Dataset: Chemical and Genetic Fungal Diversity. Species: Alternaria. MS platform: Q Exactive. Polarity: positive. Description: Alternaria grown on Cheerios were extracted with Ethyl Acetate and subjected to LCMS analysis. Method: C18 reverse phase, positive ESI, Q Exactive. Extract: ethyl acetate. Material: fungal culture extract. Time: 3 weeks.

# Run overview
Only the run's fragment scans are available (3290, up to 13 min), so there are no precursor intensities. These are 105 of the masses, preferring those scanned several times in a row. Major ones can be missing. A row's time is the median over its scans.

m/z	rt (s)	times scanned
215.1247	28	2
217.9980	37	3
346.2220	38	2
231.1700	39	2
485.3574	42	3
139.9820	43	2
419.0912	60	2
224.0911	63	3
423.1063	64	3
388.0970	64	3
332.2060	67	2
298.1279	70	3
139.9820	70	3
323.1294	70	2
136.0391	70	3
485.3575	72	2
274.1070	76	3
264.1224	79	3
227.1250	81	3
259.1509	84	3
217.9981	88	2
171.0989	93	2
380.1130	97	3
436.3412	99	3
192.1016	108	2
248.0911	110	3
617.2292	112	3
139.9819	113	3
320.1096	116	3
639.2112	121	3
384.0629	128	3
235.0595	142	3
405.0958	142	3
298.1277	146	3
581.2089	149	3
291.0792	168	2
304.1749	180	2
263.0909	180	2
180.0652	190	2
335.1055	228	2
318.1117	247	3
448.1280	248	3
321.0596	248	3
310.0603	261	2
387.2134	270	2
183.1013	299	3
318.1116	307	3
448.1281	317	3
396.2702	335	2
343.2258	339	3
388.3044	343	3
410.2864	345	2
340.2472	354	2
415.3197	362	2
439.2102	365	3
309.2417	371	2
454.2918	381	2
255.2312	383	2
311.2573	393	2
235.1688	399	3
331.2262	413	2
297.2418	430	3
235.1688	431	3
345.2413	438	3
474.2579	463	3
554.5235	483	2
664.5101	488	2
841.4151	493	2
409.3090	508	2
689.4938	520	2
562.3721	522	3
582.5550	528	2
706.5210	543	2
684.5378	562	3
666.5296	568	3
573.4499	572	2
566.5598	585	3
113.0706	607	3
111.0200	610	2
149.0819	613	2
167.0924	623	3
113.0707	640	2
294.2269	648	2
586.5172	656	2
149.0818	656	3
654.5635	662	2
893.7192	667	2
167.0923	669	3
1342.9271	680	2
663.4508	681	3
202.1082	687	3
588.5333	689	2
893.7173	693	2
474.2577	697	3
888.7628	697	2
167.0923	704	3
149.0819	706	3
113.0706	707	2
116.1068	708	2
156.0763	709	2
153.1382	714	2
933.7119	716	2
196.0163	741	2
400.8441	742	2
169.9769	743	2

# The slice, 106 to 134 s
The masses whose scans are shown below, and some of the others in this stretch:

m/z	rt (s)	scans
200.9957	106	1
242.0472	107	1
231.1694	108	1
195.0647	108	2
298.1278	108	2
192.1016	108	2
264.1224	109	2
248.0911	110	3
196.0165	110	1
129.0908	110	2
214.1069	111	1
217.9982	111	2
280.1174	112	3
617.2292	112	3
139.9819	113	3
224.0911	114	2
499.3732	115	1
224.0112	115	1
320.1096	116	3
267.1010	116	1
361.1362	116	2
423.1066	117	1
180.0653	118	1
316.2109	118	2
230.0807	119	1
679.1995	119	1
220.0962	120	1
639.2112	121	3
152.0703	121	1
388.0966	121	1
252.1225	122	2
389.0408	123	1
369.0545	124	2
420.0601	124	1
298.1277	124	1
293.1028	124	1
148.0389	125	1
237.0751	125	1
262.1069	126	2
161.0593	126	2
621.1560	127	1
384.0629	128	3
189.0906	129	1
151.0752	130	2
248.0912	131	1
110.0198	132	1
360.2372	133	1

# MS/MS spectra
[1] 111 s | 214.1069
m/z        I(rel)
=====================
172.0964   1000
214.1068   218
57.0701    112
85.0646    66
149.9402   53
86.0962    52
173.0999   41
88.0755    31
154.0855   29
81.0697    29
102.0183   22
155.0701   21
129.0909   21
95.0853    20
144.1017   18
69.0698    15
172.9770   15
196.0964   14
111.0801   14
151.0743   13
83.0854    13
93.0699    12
The ion is C10H16NO4+. Confidence 1.00.
Peaks: 214.1068 precursor | 172.0964 C8H14NO3+ (C2H2O lost) | 86.0962 C5H12N+ (C5H4O4 lost) | 85.0646 C5H9O+ (C5H7NO3 lost) | 57.0701 C4H9+ (C6H7NO4 lost)

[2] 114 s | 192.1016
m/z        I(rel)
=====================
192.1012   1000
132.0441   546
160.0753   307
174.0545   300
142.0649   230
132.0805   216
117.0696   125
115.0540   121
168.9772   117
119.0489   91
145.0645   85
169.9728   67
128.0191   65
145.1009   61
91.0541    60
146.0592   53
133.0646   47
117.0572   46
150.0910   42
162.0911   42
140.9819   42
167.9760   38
The ion is C11H14NO2+. Confidence 0.98.
Peaks: 192.1012 precursor | 162.0911 C10H12NO+ (CH2O lost) | 160.0753 C10H10NO+ (CH4O lost) | 150.0910 C9H12NO+ (C2H2O lost) | 146.0592 C9H8NO+ (C2H6O lost) | 145.0645 C10H9O+ (CH5NO lost) | 142.0649 C10H8N+ | 133.0646 C9H9O+ (C2H5NO lost) | 132.0805 C9H10N+ (C2H4O2 lost) | 132.0441 C8H6NO+ (C3H8O lost) | 119.0489 C8H7O+ (C3H7NO lost) | 117.0696 C9H9+ (C2H5NO2 lost) | 115.0540 C9H7+ (C2H7NO2 lost) | 91.0541 C7H7+ (C4H7NO2 lost)

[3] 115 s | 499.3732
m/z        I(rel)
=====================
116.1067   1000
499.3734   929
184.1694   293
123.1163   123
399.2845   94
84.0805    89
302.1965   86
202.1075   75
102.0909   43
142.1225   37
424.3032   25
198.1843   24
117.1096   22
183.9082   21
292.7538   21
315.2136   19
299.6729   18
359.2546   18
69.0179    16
C27H51N2O6+; most likely C27H50N2O6 as [M+H]+. No structure assigned. Confidence 0.93.
Peaks: 499.3734 precursor | 399.2845 C21H39N2O5+ (C6H12O lost) | 302.1965 C15H28NO5+ (C12H23NO lost) | 202.1075 C9H16NO4+ | 184.1694 C11H22NO+ | 123.1163 C9H15+ | 116.1067 C6H14NO+ | 102.0909 C5H12NO+ | 84.0805 C5H10N+

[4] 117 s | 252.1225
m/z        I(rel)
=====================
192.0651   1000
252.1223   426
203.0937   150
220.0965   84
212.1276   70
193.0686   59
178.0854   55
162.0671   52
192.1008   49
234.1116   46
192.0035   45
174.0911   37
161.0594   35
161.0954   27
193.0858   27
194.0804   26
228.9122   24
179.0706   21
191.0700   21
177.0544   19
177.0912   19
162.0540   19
The ion is C13H18NO4+. Confidence 0.99.
Peaks: 252.1223 precursor | 234.1116 C13H16NO3+ (H2O lost) | 220.0965 C12H14NO3+ (CH4O lost) | 203.0937 C12H13NO2+• | 192.1008 C11H14NO2+ (C2H4O2 lost) | 192.0651 C10H10NO3+ (C3H8O lost) | 178.0854 C10H12NO2+ (C3H6O2 lost)

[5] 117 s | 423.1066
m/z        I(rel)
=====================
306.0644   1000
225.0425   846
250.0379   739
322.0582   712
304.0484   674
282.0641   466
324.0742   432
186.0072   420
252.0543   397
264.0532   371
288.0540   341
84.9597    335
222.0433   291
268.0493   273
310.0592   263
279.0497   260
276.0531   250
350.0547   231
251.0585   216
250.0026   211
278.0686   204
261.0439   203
Likely metal adduct ion. Confidence 0.58.

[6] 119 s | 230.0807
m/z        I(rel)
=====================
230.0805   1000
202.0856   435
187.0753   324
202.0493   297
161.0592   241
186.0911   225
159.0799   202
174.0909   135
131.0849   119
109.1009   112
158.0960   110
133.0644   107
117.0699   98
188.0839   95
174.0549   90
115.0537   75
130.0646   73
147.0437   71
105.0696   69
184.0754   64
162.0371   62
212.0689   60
The ion is C13H12NO3+. Possibly formed in the source. Confidence 0.99.
Peaks: 230.0805 precursor | 202.0856 C12H12NO2+ (CO lost) | 202.0493 C11H8NO3+ (C2H4 lost) | 187.0753 C12H11O2+ (HNCO lost) | 186.0911 C12H12NO+ (CO2 lost) | 184.0754 C12H10NO+ (CH2O2 lost) | 174.0909 C11H12NO+ (C2O2 lost) | 174.0549 C10H8NO2+ (C3H4O lost) | 161.0592 C10H9O2+ (C3H3NO lost) | 159.0799 C11H11O+ (C2HNO2 lost) | 158.0960 C11H12N+ (C2O3 lost) | 147.0437 C9H7O2+ (C4H5NO lost) | 133.0644 C9H9O+ (C4H3NO2 lost) | 131.0849 C10H11+ (C3HNO3 lost) | 130.0646 C9H8N+ (C4H4O3 lost) | 117.0699 C9H9+ (C4H3NO3 lost) | 115.0537 C9H7+ (C4H5NO3 lost) | 105.0696 C8H9+ (C5H3NO3 lost)

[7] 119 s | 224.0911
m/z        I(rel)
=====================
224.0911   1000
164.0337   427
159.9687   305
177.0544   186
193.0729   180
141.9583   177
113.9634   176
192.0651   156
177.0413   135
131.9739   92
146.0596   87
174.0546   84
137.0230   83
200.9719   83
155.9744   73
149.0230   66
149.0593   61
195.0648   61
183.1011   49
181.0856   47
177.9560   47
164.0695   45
The ion is C11H14NO4+. Confidence 0.98.
Peaks: 224.0911 precursor | 195.0648 C10H11O4+ (CH3N lost) | 193.0729 C10H11NO3+• | 192.0651 C10H10NO3+ (CH4O lost) | 181.0856 C10H13O3+ (HNCO lost) | 177.0544 C10H9O3+ (CH5NO lost) | 177.0413 C9H7NO3+• | 174.0546 C10H8NO2+ | 164.0695 C9H10NO2+ (C2H4O2 lost) | 164.0337 C8H6NO3+ (C3H8O lost) | 149.0593 C9H9O2+ (C2H5NO2 lost) | 149.0230 C8H5O3+ (C3H9NO lost) | 146.0596 C9H8NO+ (C2H6O3 lost) | 137.0230 C7H5O3+ (C4H9NO lost)

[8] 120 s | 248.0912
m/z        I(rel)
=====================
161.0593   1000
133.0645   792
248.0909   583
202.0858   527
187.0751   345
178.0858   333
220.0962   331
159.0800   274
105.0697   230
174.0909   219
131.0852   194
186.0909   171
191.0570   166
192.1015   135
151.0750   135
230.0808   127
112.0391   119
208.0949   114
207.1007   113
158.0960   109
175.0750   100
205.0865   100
The ion is C13H14NO4+. Confidence 0.98.
Peaks: 248.0909 precursor | 230.0808 C13H12NO3+ (H2O lost) | 220.0962 C12H14NO3+ (CO lost) | 205.0865 C12H13O3+ (HNCO lost) | 202.0858 C12H12NO2+ (CH2O2 lost) | 192.1015 C11H14NO2+ (C2O2 lost) | 191.0570 C10H9NO3+• | 187.0751 C12H11O2+ (CH3NO2 lost) | 186.0909 C12H12NO+ (CH2O3 lost) | 178.0858 C10H12NO2+ (C3H2O2 lost) | 175.0750 C11H11O2+ (C2H3NO2 lost) | 174.0909 C11H12NO+ (C2H2O3 lost) | 161.0593 C10H9O2+ (C3H5NO2 lost) | 159.0800 C11H11O+ (C2H3NO3 lost) | 158.0960 C11H12N+ (C2H2O4 lost) | 151.0750 C9H11O2+ (C4H3NO2 lost) | 133.0645 C9H9O+ (C4H5NO3 lost) | 131.0852 C10H11+ (C3H3NO4 lost) | 112.0391 C5H6NO2+ (C8H8O2 lost) | 105.0697 C8H9+ (C5H5NO4 lost)

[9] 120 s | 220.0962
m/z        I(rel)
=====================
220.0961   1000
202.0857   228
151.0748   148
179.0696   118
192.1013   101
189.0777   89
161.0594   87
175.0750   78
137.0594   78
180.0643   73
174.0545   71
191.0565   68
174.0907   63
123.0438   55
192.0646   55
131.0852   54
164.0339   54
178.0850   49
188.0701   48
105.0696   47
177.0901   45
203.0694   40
The ion is C12H14NO3+. Confidence 0.99.
Peaks: 220.0961 precursor | 203.0694 C12H11O3+ (NH3 lost) | 202.0857 C12H12NO2+ (H2O lost) | 192.1013 C11H14NO2+ (CO lost) | 192.0646 C10H10NO3+ (C2H4 lost) | 191.0565 C10H9NO3+• | 189.0777 C11H11NO2+• | 188.0701 C11H10NO2+ (CH4O lost) | 180.0643 C9H10NO3+ (C3H4 lost) | 179.0696 C10H11O3+ (C2H3N lost) | 178.0850 C10H12NO2+ (C2H2O lost) | 177.0901 C11H13O2+ (HNCO lost) | 175.0750 C11H11O2+ (CH3NO lost) | 174.0907 C11H12NO+ (CH2O2 lost) | 174.0545 C10H8NO2+ (C2H6O lost) | 164.0339 C8H6NO3+ (C4H8 lost) | 161.0594 C10H9O2+ (C2H5NO lost) | 151.0748 C9H11O2+ (C3H3NO lost) | 137.0594 C8H9O2+ (C4H5NO lost) | 131.0852 C10H11+ (C2H3NO3 lost) | 123.0438 C7H7O2+ (C5H7NO lost) | 105.0696 C8H9+ (C4H5NO3 lost)

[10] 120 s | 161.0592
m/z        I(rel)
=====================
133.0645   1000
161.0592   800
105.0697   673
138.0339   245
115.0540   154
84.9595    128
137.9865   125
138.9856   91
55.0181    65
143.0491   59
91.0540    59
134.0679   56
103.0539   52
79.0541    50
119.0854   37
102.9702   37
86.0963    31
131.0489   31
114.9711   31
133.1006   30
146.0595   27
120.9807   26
The ion is C10H9O2+. Confidence 1.00.
Peaks: 161.0592 precursor | 143.0491 C10H7O+ (H2O lost) | 133.0645 C9H9O+ (CO lost) | 115.0540 C9H7+ (CH2O2 lost) | 105.0697 C8H9+ (C2O2 lost) | 103.0539 C8H7+ (C2H2O2 lost) | 91.0540 C7H7+ (C3H2O2 lost) | 79.0541 C6H7+ (C4H2O2 lost) | 55.0181 C3H3O+ (C7H6O lost)

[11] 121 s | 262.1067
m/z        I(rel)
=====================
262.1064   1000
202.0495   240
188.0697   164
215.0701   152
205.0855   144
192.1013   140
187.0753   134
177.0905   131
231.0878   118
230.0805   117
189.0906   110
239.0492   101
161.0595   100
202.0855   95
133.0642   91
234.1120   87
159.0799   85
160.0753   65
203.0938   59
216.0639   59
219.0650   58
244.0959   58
The ion is C14H16NO4+. Confidence 0.98.
Peaks: 262.1064 precursor | 244.0959 C14H14NO3+ (H2O lost) | 234.1120 C13H16NO3+ (CO lost) | 231.0878 C13H13NO3+• | 230.0805 C13H12NO3+ (CH4O lost) | 219.0650 C12H11O4+ (C2H5N lost) | 215.0701 C13H11O3+ (CH5NO lost) | 205.0855 C12H13O3+ (C2H3NO lost) | 203.0938 C12H13NO2+• | 202.0855 C12H12NO2+ (C2H4O2 lost) | 202.0495 C11H8NO3+ (C3H8O lost) | 192.1013 C11H14NO2+ (C3H2O2 lost) | 189.0906 C12H13O2+ (C2H3NO2 lost) | 188.0697 C11H10NO2+ (C3H6O2 lost) | 187.0753 C12H11O2+ (C2H5NO2 lost) | 177.0905 C11H13O2+ (C3H3NO2 lost) | 161.0595 C10H9O2+ (C4H7NO2 lost) | 160.0753 C10H10NO+ (C4H6O3 lost) | 159.0799 C11H11O+ (C3H5NO3 lost) | 133.0642 C9H9O+ (C5H7NO3 lost)

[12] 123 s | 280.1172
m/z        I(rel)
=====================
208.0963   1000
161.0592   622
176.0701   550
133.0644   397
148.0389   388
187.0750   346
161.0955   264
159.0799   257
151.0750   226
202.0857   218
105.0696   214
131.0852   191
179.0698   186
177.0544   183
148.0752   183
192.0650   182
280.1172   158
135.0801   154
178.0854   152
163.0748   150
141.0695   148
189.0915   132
The ion is C14H18NO5+. Confidence 0.99.
Peaks: 280.1172 precursor | 208.0963 C11H14NO3+ (C3H4O2 lost) | 202.0857 C12H12NO2+ (C2H6O3 lost) | 192.0650 C10H10NO3+ (C4H8O2 lost) | 189.0915 C12H13O2+ (C2H5NO3 lost) | 187.0750 C12H11O2+ (C2H7NO3 lost) | 179.0698 C10H11O3+ (C4H7NO2 lost) | 178.0854 C10H12NO2+ (C4H6O3 lost) | 177.0544 C10H9O3+ (C4H9NO2 lost) | 176.0701 C10H10NO2+ (C4H8O3 lost) | 163.0748 C10H11O2+ (C4H7NO3 lost) | 161.0955 C11H13O+ (C3H5NO4 lost) | 161.0592 C10H9O2+ (C4H9NO3 lost) | 159.0799 C11H11O+ (C3H7NO4 lost) | 151.0750 C9H11O2+ (C5H7NO3 lost) | 148.0752 C9H10NO+ (C5H8O4 lost) | 148.0389 C8H6NO2+ (C6H12O3 lost) | 141.0695 C11H9+ (C3H9NO5 lost) | 135.0801 C9H11O+ (C5H7NO4 lost) | 133.0644 C9H9O+ (C5H9NO4 lost) | 131.0852 C10H11+ (C4H7NO5 lost) | 105.0696 C8H9+ (C6H9NO5 lost)

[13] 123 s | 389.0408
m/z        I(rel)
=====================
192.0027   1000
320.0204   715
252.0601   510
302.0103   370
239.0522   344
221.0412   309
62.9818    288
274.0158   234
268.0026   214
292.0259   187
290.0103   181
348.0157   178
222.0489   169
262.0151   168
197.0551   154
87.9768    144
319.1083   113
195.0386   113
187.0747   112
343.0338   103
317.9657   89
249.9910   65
Likely metal adduct ion. Confidence 0.52.

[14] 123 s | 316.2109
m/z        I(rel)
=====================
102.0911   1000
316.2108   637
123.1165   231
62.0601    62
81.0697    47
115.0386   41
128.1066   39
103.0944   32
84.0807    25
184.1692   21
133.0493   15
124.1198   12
C16H30NO5+; most likely C16H29NO5 as [M+H]+. No structure assigned. Confidence 0.92.
Ranked candidates for C16H29NO5 [M+H]+: COC(=O)CCC(=O)OCCN1C(C)(C)CC(O)CC1(C)C (11%) | CC1(C)CC(OC(=O)CCCC(=O)O)CC(C)(C)N1CCO (in silico) (3%) | COC(=O)CCC(=O)OC1CC(C)(C)N(CCO)C(C)(C)C1 (in silico) (3%) | not listed (83%)
Peaks: 316.2108 precursor | 123.1165 C9H15+ (C7H15NO5 lost) | 115.0386 C5H7O3+ | 102.0911 C5H12NO+ | 81.0697 C6H9+ | 62.0601 C2H8NO+

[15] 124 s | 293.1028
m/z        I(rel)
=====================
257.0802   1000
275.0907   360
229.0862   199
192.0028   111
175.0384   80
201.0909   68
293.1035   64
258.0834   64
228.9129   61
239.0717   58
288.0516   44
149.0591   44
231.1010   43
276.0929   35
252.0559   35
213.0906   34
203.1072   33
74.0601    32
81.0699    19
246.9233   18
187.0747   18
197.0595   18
[M+H]+ of C15H16O6: Altenuene, COc1cc(O)c2c(c1)C1=CC(O)C(O)CC1(C)OC2=O. Confidence 0.90.
Ranked candidates for C15H16O6 [M+H]+: Altenuene, COc1cc(O)c2c(c1)C1=CC(O)C(O)CC1(C)OC2=O (90%) | not listed (10%)
Peaks: 293.1035 precursor | 275.0907 C15H15O5+ (H2O lost) | 257.0802 C15H13O4+ (2 H2O lost) | 231.1010 C14H15O3+ (CH2O3 lost) | 229.0862 C14H13O3+ (CH2O2 + H2O lost) | 201.0909 C13H13O2+ (C2H4O4 lost) | 175.0384 C10H7O3+ (C5H10O3 lost) | 149.0591 C9H9O2+ (C6H8O4 lost)

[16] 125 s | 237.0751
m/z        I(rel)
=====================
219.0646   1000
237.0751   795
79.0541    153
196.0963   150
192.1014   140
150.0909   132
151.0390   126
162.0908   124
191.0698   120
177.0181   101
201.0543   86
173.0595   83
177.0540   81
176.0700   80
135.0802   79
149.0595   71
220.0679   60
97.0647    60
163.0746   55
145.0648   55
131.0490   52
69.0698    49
C12H13O5+; most likely C12H12O5 as [M+H]+. No structure assigned. Confidence 0.73.
Peaks: 237.0751 precursor | 219.0646 C12H11O4+ (H2O lost) | 201.0543 C12H9O3+ (2 H2O lost) | 191.0698 C11H11O3+ (CH2O2 lost) | 177.0540 C10H9O3+ (C2H4O2 lost) | 177.0181 C9H5O4+ (C3H8O lost) | 173.0595 C11H9O2+ (CH2O2 + H2O lost) | 163.0746 C10H11O2+ (C2H2O3 lost) | 151.0390 C8H7O3+ (C4H6O2 lost) | 149.0595 C9H9O2+ (C3H4O3 lost) | 145.0648 C10H9O+ (C2H4O4 lost) | 135.0802 C9H11O+ (C3H2O4 lost) | 131.0490 C9H7O+ (C3H6O4 lost) | 97.0647 C6H9O+ (C6H4O4 lost) | 79.0541 C6H7+ (C6H6O5 lost) | 69.0698 C5H9+ (C7H4O5 lost)

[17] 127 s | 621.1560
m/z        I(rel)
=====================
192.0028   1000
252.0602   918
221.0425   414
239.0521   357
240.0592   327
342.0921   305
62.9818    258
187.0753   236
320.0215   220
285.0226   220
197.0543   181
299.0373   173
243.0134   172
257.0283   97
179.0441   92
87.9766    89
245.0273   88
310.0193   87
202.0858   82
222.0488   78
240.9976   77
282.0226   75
Tentative composition C30H30NaO13+. Confidence 0.57.
Peaks: 342.0921 C13H19NaO9+• | 299.0373 C10H12NaO9+ | 285.0226 C11H9O9+ | 257.0283 C10H9O8+ | 252.0602 C10H13NaO6+• | 245.0273 C7H10NaO8+ | 243.0134 C9H7O8+ | 240.9976 C9H5O8+ | 239.0521 C9H12NaO6+ | 221.0425 C9H10NaO5+ | 192.0028 C7H5NaO5+• | 187.0753 C12H11O2+

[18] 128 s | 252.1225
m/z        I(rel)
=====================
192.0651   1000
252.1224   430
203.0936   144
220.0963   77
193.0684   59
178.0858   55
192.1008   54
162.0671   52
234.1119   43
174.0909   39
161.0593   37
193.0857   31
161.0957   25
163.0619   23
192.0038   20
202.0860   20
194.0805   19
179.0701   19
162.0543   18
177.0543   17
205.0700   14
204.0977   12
The ion is C13H18NO4+. Confidence 0.99.
Peaks: 252.1224 precursor | 234.1119 C13H16NO3+ (H2O lost) | 220.0963 C12H14NO3+ (CH4O lost) | 203.0936 C12H13NO2+• | 192.1008 C11H14NO2+ (C2H4O2 lost) | 192.0651 C10H10NO3+ (C3H8O lost) | 178.0858 C10H12NO2+ (C3H6O2 lost)

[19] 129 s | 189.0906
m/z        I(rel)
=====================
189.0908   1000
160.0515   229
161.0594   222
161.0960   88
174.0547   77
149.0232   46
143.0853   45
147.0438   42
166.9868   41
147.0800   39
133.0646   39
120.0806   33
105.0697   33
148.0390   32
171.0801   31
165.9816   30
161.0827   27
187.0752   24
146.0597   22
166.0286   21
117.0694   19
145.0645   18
The ion is best explained as C12H13O2+.
Peaks: 189.0908 precursor | 171.0801 C12H11O+ (H2O lost) | 161.0960 C11H13O+ (CO lost) | 161.0594 C10H9O2+ (C2H4 lost) | 160.0515 C10H8O2+• | 147.0800 C10H11O+ (C2H2O lost) | 147.0438 C9H7O2+ (C3H6 lost) | 145.0645 C10H9O+ (C2H4O lost) | 143.0853 C11H11+ (CH2O2 lost) | 133.0646 C9H9O+ (C3H4O lost) | 117.0694 C9H9+ (C3H4O2 lost) | 105.0697 C8H9+ (C4H4O2 lost)

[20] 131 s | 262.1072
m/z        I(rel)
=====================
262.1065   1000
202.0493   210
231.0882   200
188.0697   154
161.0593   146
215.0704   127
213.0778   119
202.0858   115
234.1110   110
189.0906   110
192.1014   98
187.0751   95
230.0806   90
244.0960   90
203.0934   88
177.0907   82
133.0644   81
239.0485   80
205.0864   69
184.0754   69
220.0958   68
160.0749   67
C14H16NO4+ fits the precursor's mass; [M+H]+ of C14H15NO4. Structure not assigned.
Peaks: 262.1065 precursor | 244.0960 C14H14NO3+ (H2O lost) | 231.0882 C13H13NO3+• | 230.0806 C13H12NO3+ (CH4O lost) | 220.0958 C12H14NO3+ (C2H2O lost) | 215.0704 C13H11O3+ (CH5NO lost) | 213.0778 C13H11NO2+• | 205.0864 C12H13O3+ (C2H3NO lost) | 203.0934 C12H13NO2+• | 202.0858 C12H12NO2+ (C2H4O2 lost) | 202.0493 C11H8NO3+ (C3H8O lost) | 192.1014 C11H14NO2+ (C3H2O2 lost) | 189.0906 C12H13O2+ (C2H3NO2 lost) | 188.0697 C11H10NO2+ (C3H6O2 lost) | 187.0751 C12H11O2+ (C2H5NO2 lost) | 184.0754 C12H10NO+ (C2H6O3 lost) | 177.0907 C11H13O2+ (C3H3NO2 lost) | 161.0593 C10H9O2+ (C4H7NO2 lost) | 160.0749 C10H10NO+ (C4H6O3 lost) | 133.0644 C9H9O+ (C5H7NO3 lost)

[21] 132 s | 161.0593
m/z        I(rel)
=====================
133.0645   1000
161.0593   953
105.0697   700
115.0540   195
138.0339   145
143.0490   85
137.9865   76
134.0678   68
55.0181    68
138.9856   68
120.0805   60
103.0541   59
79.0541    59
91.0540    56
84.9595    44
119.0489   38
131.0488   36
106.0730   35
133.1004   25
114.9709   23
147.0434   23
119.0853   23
The ion is C10H9O2+. Confidence 1.00.
Peaks: 161.0593 precursor | 143.0490 C10H7O+ (H2O lost) | 133.0645 C9H9O+ (CO lost) | 115.0540 C9H7+ (CH2O2 lost) | 105.0697 C8H9+ (C2O2 lost) | 103.0541 C8H7+ (C2H2O2 lost) | 91.0540 C7H7+ (C3H2O2 lost) | 79.0541 C6H7+ (C4H2O2 lost) | 55.0181 C3H3O+ (C7H6O lost)

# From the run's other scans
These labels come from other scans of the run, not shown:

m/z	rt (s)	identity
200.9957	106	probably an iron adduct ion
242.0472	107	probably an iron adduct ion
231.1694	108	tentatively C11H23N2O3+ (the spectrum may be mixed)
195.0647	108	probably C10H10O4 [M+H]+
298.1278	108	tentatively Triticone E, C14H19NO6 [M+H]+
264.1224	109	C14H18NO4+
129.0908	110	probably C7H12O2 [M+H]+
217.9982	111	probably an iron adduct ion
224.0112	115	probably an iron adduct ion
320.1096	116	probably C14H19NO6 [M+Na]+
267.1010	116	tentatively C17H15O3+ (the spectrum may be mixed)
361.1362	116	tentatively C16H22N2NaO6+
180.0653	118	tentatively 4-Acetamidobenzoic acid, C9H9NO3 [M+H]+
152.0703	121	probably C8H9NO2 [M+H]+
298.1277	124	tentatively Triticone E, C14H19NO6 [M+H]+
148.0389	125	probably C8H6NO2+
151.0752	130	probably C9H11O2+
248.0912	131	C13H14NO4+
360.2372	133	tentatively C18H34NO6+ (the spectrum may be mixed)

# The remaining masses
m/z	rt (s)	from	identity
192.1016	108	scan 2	C11H14NO2+
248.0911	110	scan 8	C13H14NO4+
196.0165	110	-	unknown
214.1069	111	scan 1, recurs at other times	C10H16NO4+ (perhaps background, or a peak's tail)
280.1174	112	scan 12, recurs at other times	C14H18NO5+ (perhaps background, or a peak's tail)
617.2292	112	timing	probably [2M+Na]+ of the molecule that gives 298.1278 (tentatively Triticone E)
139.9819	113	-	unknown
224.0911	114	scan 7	C11H14NO4+
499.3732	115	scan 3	probably C27H50N2O6 [M+H]+
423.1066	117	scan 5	probably a metal adduct ion
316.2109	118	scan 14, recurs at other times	probably C16H29NO5 [M+H]+ (perhaps background, or a peak's tail)
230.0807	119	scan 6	C13H12NO3+
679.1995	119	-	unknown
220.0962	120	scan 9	C12H14NO3+
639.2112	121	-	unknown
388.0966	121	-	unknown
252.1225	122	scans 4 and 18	C13H18NO4+
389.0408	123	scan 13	probably a metal adduct ion
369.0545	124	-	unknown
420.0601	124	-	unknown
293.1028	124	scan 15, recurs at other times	Altenuene, C15H16O6 [M+H]+ (perhaps background, or a peak's tail)
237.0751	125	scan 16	probably C12H12O5 [M+H]+
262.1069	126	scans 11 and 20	probably C14H15NO4 [M+H]+
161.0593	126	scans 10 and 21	C10H9O2+
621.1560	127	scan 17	tentatively C30H30NaO13+
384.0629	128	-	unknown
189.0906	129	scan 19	C12H13O2+
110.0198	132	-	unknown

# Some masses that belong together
- At 108 s, 2 masses probably come from one molecule, tentatively Triticone E (C14H19NO6): 298.1278 [M+H]+ and 617.2292 [2M+Na]+.